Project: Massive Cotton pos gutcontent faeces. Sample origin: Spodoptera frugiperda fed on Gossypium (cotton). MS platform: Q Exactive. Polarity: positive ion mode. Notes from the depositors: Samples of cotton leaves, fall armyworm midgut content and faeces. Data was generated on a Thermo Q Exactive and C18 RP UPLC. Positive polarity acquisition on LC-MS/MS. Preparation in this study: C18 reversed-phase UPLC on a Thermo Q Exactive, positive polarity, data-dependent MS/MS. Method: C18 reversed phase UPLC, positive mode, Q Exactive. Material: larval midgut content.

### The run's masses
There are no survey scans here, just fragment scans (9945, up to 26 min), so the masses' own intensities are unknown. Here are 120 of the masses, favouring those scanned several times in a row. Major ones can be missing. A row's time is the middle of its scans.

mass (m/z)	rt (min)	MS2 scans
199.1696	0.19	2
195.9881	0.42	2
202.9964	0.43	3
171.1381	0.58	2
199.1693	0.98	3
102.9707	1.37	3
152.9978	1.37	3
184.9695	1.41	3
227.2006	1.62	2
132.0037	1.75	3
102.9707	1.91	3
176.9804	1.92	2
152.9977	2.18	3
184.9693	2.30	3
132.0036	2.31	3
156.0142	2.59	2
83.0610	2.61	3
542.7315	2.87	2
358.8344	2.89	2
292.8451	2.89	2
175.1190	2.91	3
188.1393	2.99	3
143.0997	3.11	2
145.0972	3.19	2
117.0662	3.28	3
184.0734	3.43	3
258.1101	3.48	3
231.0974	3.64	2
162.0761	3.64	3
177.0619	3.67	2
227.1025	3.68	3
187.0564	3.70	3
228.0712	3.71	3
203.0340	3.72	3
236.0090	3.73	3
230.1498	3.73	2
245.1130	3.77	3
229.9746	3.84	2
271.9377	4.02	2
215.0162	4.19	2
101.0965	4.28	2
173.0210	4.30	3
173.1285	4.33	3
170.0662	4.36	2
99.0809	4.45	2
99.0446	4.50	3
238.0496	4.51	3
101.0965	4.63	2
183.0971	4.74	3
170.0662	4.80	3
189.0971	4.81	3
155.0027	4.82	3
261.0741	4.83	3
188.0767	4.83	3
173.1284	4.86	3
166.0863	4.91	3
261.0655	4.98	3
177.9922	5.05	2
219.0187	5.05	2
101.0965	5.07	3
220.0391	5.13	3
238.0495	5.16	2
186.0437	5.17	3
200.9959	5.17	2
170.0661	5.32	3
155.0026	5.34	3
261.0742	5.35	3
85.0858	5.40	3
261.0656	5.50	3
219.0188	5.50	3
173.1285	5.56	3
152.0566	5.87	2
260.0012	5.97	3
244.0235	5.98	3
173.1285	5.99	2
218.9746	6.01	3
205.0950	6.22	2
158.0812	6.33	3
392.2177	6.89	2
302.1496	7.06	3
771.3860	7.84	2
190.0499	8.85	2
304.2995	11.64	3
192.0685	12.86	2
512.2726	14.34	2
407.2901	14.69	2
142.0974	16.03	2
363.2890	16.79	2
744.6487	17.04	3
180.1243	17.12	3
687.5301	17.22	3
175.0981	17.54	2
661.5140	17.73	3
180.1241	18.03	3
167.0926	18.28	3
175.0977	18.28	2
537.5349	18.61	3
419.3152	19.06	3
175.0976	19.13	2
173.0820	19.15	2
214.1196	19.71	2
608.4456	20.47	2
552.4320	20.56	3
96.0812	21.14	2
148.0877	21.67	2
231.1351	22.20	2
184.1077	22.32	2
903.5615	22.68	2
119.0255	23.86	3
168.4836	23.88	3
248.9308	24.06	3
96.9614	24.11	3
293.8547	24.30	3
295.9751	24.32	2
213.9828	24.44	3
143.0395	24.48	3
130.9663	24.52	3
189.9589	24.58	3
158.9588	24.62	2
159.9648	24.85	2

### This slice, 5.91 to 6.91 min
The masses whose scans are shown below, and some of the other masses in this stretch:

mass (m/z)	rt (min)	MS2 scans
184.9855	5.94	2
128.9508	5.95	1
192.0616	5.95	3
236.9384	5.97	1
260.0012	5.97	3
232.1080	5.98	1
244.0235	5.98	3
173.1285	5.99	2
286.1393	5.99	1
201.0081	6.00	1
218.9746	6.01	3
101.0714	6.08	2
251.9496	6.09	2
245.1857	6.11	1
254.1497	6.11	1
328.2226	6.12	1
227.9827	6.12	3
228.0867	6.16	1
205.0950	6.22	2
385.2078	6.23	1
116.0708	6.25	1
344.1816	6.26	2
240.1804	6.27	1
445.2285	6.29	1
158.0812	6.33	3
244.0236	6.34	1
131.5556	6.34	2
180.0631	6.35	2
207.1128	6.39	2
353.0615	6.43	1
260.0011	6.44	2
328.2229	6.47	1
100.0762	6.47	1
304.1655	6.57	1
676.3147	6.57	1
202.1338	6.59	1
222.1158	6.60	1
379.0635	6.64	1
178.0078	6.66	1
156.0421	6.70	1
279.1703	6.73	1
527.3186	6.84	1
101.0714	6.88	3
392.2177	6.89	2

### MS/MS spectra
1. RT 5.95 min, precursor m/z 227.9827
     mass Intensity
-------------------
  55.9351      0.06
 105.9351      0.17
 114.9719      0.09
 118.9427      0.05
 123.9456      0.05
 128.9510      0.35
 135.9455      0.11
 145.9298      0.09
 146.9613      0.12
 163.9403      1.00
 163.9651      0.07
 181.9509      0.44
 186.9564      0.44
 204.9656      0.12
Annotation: Reads as inorganic or metal-containing ion. Confidence 0.80.

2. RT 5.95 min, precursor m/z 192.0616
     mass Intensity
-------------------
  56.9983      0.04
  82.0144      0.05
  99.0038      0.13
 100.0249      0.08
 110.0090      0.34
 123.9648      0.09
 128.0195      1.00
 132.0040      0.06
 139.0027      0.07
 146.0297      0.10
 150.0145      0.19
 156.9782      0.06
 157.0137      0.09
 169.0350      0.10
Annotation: Neutral losses: C3H6 to 150.0145.

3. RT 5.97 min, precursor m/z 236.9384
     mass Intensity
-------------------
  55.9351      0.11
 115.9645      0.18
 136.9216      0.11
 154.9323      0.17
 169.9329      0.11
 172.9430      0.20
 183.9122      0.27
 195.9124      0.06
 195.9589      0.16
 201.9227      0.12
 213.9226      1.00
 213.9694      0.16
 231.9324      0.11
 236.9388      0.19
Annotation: Reads as inorganic or metal-containing ion. Confidence 0.80.

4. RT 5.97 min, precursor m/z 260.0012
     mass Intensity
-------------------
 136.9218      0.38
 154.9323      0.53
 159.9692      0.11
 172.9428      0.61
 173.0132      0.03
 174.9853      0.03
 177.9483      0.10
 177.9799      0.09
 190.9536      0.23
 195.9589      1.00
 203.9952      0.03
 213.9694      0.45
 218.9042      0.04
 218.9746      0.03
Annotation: Reads as inorganic or metal-containing ion. Confidence 0.80.

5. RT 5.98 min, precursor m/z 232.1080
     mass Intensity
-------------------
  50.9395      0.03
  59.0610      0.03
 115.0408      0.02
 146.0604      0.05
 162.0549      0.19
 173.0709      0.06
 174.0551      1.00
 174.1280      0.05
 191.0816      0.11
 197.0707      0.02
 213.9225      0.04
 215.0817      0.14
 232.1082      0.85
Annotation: Ion formula C12H14N3O2+; adduct and structure open. Confidence 0.99.
Assigned peaks: 146.0604: C9H8NO+ (loss of C3H6N2O) | 162.0549: C9H8NO2+ (loss of C3H6N2) | 173.0709: C10H9N2O+ (loss of C2H5NO) | 174.0551: C10H8NO2+ (loss of C2H6N2) | 191.0816: C10H11N2O2+ (loss of C2H3N) | 215.0817: C12H11N2O2+ (loss of NH3) | 232.1082: C12H14N3O2+ (precursor)

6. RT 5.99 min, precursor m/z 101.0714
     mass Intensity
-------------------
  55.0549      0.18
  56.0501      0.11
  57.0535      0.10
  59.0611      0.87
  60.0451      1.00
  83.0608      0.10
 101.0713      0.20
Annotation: Neutral losses: C2H2O to 59.0611, CH3NO to 56.0501. Formula candidates: C4H9N2O+ 0.70. Top candidate: [M+H]+ of C4H8N2O. If C4H9N2O+: peaks explained: 83.0608 C4H7N2+, 60.0451 C2H6NO+, 59.0611 C2H7N2+, 56.0501 C3H6N+.

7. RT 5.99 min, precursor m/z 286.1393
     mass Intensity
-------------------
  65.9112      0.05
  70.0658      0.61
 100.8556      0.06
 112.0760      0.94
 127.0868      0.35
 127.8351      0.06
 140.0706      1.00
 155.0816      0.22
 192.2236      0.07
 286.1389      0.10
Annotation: C12H20N3O5+; most likely C12H19N3O5 as [M+H]+. No structure assigned. Confidence 0.97.
Candidates for C12H19N3O5 [M+H]+, with the chance of each: CC(=O)N1CCCC1C(=O)NC(CCC(N)=O)C(=O)O (in silico): 0.15 | something else: 0.85
Assigned peaks: 70.0658: C4H8N+ | 112.0760: C6H10NO+ | 127.0868: C6H11N2O+ | 140.0706: C7H10NO2+ | 155.0816: C7H11N2O2+ | 286.1389: C12H20N3O5+ (precursor)

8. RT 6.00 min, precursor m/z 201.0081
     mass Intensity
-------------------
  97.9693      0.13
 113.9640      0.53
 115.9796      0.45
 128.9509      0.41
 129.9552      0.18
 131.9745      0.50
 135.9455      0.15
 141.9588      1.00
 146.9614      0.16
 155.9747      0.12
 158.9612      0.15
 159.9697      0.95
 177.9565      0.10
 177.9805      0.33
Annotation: Reads as inorganic or metal-containing ion. Confidence 0.80.

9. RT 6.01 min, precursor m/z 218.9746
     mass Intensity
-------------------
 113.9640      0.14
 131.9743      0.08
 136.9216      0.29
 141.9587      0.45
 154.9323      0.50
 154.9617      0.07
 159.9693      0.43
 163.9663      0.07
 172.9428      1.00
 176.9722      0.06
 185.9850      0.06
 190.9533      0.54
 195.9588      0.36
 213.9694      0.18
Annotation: Reads as inorganic or metal-containing ion. Confidence 0.80.

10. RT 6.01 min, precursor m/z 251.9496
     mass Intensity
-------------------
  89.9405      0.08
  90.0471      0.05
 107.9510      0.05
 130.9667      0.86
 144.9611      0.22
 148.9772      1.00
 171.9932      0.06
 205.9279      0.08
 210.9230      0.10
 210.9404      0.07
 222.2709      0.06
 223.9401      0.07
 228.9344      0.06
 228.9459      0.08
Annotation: Reads as inorganic or metal-containing ion. Confidence 0.80.

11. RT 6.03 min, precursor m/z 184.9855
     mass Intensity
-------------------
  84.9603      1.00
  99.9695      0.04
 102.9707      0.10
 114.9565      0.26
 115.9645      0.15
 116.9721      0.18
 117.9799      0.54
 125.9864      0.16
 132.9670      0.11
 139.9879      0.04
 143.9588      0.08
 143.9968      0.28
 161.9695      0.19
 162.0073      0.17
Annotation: Reads as inorganic or metal-containing ion. Confidence 0.80.

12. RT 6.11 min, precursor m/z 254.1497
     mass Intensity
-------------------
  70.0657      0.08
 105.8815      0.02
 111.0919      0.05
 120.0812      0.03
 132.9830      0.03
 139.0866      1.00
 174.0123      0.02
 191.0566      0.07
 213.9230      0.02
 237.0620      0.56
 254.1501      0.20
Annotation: Tentative composition C12H20N3O3+. Confidence 0.68.
Assigned peaks: 70.0657: C4H8N+ | 111.0919: C6H11N2+ | 139.0866: C7H11N2O+ | 254.1501: C12H20N3O3+ (precursor)

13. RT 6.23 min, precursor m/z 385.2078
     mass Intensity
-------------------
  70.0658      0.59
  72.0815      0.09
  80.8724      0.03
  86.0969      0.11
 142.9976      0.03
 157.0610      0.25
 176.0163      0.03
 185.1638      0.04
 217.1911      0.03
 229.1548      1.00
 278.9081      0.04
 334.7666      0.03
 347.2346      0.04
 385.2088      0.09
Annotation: C17H29N4O6+; most likely C17H28N4O6 as [M+H]+. No structure assigned. Confidence 0.93.
Assigned peaks: 70.0658: C4H8N+ | 72.0815: C4H10N+ | 86.0969: C5H12N+ | 157.0610: C6H9N2O3+ | 229.1548: C11H21N2O3+ | 385.2088: C17H29N4O6+ (precursor)

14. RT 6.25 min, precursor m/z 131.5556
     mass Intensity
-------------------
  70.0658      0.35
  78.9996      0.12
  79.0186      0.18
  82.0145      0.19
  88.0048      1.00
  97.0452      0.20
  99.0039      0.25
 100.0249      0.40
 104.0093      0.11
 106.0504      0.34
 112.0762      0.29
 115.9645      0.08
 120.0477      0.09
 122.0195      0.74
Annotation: Unknown.

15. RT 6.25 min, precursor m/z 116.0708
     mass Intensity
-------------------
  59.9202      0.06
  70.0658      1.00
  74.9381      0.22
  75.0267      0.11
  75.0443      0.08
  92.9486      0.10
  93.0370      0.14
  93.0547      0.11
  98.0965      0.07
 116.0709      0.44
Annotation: [M+H]+ of C5H9NO2, probably Proline, O=C(O)C1CCCN1. Confidence 0.77.
Candidates for C5H9NO2 [M+H]+, with the chance of each: Proline, O=C(O)C1CCCN1: 0.77 | something else: 0.23
Assigned peaks: 70.0658: C4H8N+ pyrrolinium (proline/pyrrolidine immonium) | 75.0443: C3H7O2+ (loss of C2H3N) | 116.0709: C5H10NO2+ (precursor)

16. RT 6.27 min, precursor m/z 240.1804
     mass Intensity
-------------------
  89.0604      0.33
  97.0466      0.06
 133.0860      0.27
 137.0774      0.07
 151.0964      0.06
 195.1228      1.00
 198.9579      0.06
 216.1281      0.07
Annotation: C10H26NO5+; most likely C10H22O5 as [M+NH4]+. No structure assigned. Confidence 0.94. Likely class: Organooxygen compounds.
Candidates for C10H22O5 [M+NH4]+, with the chance of each: 3,6,9,12-Tetraoxatetradecan-1-ol, CCOCCOCCOCCOCCO: 0.55 | something else: 0.45
Assigned peaks: 89.0604: C4H9O2+ | 151.0964: C6H15O4+ (loss of C4H11NO) | 195.1228: C8H19O5+ (loss of C2H7N)

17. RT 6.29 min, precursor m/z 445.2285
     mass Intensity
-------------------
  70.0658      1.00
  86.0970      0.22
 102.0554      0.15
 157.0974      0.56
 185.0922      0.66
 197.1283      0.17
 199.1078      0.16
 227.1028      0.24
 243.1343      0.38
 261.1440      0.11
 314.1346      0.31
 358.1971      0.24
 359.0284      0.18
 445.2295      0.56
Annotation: C19H33N4O8+; most likely C19H32N4O8 as [M+H]+. No structure assigned. Confidence 0.99. Likely class: Polypeptides.
Assigned peaks: 70.0658: C4H8N+ | 86.0970: C5H12N+ | 102.0554: C4H8NO2+ | 157.0974: C7H13N2O2+ | 185.0922: C8H13N2O3+ | 197.1283: C10H17N2O2+ | 199.1078: C9H15N2O3+ | 227.1028: C10H15N2O4+ | 243.1343: C11H19N2O4+ | 314.1346: C13H20N3O6+ | 358.1971: C16H28N3O6+ (loss of C3H5NO2) | 445.2295: C19H33N4O8+ (precursor)

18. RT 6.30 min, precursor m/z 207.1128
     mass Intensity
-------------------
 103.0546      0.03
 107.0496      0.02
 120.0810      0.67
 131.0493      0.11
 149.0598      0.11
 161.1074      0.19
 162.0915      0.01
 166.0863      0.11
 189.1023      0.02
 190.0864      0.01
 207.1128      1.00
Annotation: Level 3: related to the [M+H]+ ion of N-acetylphenylalanine, CC(=O)NC(Cc1ccccc1)C(=O)O, with +HN -O (-0.9840 Da). Formula C11H14N2O2, [M+H]+. Likely change: O replaced by NH (such as acid to amide). Treat the relationship as a lead only.
Assigned peaks: 103.0546: C8H7+ | 107.0496: C7H7O+ | 120.0810: C8H10N+ (loss of C3H5NO2) | 131.0493: C9H7O+ (loss of C2H8N2O) | 149.0598: C9H9O2+ (loss of C2H6N2) | 161.1074: C10H13N2+ (loss of CH2O2) | 162.0915: C10H12NO+ (loss of CH3NO) | 166.0863: C9H12NO2+ (loss of C2H3N) | 189.1023: C11H13N2O+ (loss of H2O) | 190.0864: C11H12NO2+ (loss of NH3) | 207.1128: C11H15N2O2+ (precursor)

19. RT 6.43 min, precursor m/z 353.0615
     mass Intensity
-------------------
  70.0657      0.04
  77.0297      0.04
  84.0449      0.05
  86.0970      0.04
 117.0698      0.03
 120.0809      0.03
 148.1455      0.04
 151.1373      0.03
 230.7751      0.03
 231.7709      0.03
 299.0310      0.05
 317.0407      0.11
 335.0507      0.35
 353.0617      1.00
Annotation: Formula C14H12N2O9 ([M+H]+), rings plus double bonds: 10. No structure assigned.
Assigned peaks: 70.0657: C4H8N+ | 84.0449: C4H6NO+ | 117.0698: C9H9+ | 120.0809: C8H10N+ | 317.0407: C14H9N2O7+ (loss of 2 H2O) | 335.0507: C14H11N2O8+ (loss of H2O) | 353.0617: C14H13N2O9+ (precursor)

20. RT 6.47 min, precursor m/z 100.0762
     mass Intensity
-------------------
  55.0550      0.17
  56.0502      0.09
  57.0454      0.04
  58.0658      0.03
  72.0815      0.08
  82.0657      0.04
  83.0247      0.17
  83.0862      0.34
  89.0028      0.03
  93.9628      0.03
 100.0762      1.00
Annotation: Neutral losses: H2O to 82.0657, CO to 72.0815, CH3NO to 55.0550. Fragments with one fitting formula: 82.0657 C5H8N+, 72.0815 C4H10N+, 58.0658 C3H8N+, 57.0454 C2H5N2+, 56.0502 C3H6N+, 55.0550 C4H7+.

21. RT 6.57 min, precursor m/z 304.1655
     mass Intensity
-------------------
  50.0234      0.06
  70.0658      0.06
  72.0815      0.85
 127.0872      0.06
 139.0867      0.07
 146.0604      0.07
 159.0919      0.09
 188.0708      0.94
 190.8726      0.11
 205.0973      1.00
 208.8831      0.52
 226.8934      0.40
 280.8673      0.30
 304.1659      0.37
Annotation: [M+H]+ of C16H21N3O3; probably Val-trp, CC(C)C(N)C(=O)NC(Cc1c[nH]c2ccccc12)C(=O)O or a near isomer. Confidence 0.83.
Assigned peaks: 70.0658: C4H8N+ | 72.0815: C4H10N+ | 127.0872: C6H11N2O+ | 139.0867: C7H11N2O+ | 146.0604: C9H8NO+ | 159.0919: C10H11N2+ | 188.0708: C11H10NO2+ | 205.0973: C11H13N2O2+ (loss of C5H9NO) | 304.1659: C16H22N3O3+ (precursor)

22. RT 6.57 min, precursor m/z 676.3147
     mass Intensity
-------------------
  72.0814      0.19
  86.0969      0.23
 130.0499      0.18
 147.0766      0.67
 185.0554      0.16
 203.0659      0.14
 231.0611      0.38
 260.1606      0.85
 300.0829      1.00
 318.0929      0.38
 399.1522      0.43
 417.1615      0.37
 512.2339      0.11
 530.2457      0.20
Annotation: Fragments with one fitting formula: 147.0766 C5H11N2O3+, 130.0499 C5H8NO3+, 86.0969 C5H12N+, 72.0814 C4H10N+.

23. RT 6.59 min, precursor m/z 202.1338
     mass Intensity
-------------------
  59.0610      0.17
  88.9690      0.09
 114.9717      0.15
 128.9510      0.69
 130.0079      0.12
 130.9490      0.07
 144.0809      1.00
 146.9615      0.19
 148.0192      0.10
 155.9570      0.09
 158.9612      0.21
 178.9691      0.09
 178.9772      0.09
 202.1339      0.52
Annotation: Fragments with one fitting formula: 144.0809 C10H10N+, 59.0610 C2H7N2+.

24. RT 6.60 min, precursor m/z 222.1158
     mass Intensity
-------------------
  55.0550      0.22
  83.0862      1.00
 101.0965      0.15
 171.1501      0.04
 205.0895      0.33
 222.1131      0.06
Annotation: Ion formula C9H20NO3S+; adduct and structure open. Confidence 0.99.
Assigned peaks: 55.0550: C4H7+ | 83.0862: C6H11+ | 101.0965: C6H13O+ | 205.0895: C9H17O3S+ (loss of NH3)

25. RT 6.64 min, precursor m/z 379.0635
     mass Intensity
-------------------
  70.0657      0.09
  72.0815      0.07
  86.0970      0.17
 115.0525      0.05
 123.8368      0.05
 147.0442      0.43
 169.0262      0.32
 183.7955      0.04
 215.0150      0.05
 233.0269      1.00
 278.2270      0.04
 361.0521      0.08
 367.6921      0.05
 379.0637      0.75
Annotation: Fragments with one fitting formula: 86.0970 C5H12N+, 72.0815 C4H10N+, 70.0657 C4H8N+.

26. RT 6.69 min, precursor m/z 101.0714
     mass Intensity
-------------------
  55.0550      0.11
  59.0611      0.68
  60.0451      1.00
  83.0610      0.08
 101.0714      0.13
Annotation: Ion formula C4H9N2O+; adduct and structure open. Confidence 0.95.
Assigned peaks: 59.0611: C2H7N2+ (loss of C2H2O) | 60.0451: C2H6NO+ (loss of C2H3N) | 83.0610: C4H7N2+ (loss of H2O) | 101.0714: C4H9N2O+ (precursor)

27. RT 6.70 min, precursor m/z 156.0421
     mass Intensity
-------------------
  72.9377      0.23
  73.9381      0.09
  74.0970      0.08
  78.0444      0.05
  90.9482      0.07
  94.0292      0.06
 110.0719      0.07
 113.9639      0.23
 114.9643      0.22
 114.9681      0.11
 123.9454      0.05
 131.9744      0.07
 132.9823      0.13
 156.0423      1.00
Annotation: Reads as inorganic or metal-containing ion. Confidence 0.80.

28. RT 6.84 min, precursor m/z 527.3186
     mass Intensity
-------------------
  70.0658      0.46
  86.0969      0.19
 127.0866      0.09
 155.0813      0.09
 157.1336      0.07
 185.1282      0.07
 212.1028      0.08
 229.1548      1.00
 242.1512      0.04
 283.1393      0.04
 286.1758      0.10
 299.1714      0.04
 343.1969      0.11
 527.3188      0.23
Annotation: C24H43N6O7+; most likely C24H42N6O7 as [M+H]+. No structure assigned. Confidence 0.99. Likely class: Polypeptides.
Assigned peaks: 70.0658: C4H8N+ | 86.0969: C5H12N+ | 127.0866: C6H11N2O+ | 155.0813: C7H11N2O2+ | 157.1336: C8H17N2O+ | 185.1282: C9H17N2O2+ | 212.1028: C9H14N3O3+ | 229.1548: C11H21N2O3+ | 527.3188: C24H43N6O7+ (precursor)

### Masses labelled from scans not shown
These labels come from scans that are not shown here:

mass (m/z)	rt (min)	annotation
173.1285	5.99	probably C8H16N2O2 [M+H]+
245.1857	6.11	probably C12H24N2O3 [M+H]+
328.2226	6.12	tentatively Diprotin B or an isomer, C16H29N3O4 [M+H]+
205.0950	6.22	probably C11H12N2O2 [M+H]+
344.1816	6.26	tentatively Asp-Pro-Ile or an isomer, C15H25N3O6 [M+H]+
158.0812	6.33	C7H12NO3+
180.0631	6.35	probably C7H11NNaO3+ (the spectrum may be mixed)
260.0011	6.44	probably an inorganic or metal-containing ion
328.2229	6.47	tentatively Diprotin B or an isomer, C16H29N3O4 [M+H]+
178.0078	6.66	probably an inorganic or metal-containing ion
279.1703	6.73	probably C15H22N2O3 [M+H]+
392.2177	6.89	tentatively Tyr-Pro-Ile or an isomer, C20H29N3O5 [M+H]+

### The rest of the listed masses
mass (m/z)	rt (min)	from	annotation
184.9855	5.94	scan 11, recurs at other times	probably an inorganic or metal-containing ion (perhaps background, or a peak's tail)
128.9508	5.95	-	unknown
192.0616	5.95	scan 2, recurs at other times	unknown (perhaps background, or a peak's tail)
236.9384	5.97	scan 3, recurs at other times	probably an inorganic or metal-containing ion (perhaps background, or a peak's tail)
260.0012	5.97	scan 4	probably an inorganic or metal-containing ion
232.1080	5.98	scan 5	C12H14N3O2+
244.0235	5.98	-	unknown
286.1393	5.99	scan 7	probably C12H19N3O5 [M+H]+
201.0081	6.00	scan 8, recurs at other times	probably an inorganic or metal-containing ion (perhaps background, or a peak's tail)
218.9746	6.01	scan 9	probably an inorganic or metal-containing ion
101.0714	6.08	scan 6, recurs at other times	unknown (perhaps background, or a peak's tail)
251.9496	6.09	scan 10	probably an inorganic or metal-containing ion
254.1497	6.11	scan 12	tentatively C12H20N3O3+
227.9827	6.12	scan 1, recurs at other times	probably an inorganic or metal-containing ion (perhaps background, or a peak's tail)
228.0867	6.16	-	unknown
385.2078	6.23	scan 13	probably C17H28N4O6 [M+H]+
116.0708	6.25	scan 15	likely Proline, C5H9NO2 [M+H]+
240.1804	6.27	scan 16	probably C10H22O5 [M+NH4]+
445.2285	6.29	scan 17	probably C19H32N4O8 [M+H]+
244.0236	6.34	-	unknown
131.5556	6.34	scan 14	unknown
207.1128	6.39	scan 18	probably C11H14N2O2 [M+H]+
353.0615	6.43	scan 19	probably C14H12N2O9 [M+H]+
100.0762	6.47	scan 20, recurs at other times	unknown (perhaps background, or a peak's tail)
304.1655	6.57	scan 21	likely Val-trp or an isomer, C16H21N3O3 [M+H]+
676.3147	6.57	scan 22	unknown
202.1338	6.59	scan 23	unknown
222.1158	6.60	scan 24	C9H20NO3S+
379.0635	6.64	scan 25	unknown
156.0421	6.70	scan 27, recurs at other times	probably an inorganic or metal-containing ion (perhaps background, or a peak's tail)
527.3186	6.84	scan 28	probably C24H42N6O7 [M+H]+
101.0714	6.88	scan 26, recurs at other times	C4H9N2O+ (perhaps background, or a peak's tail)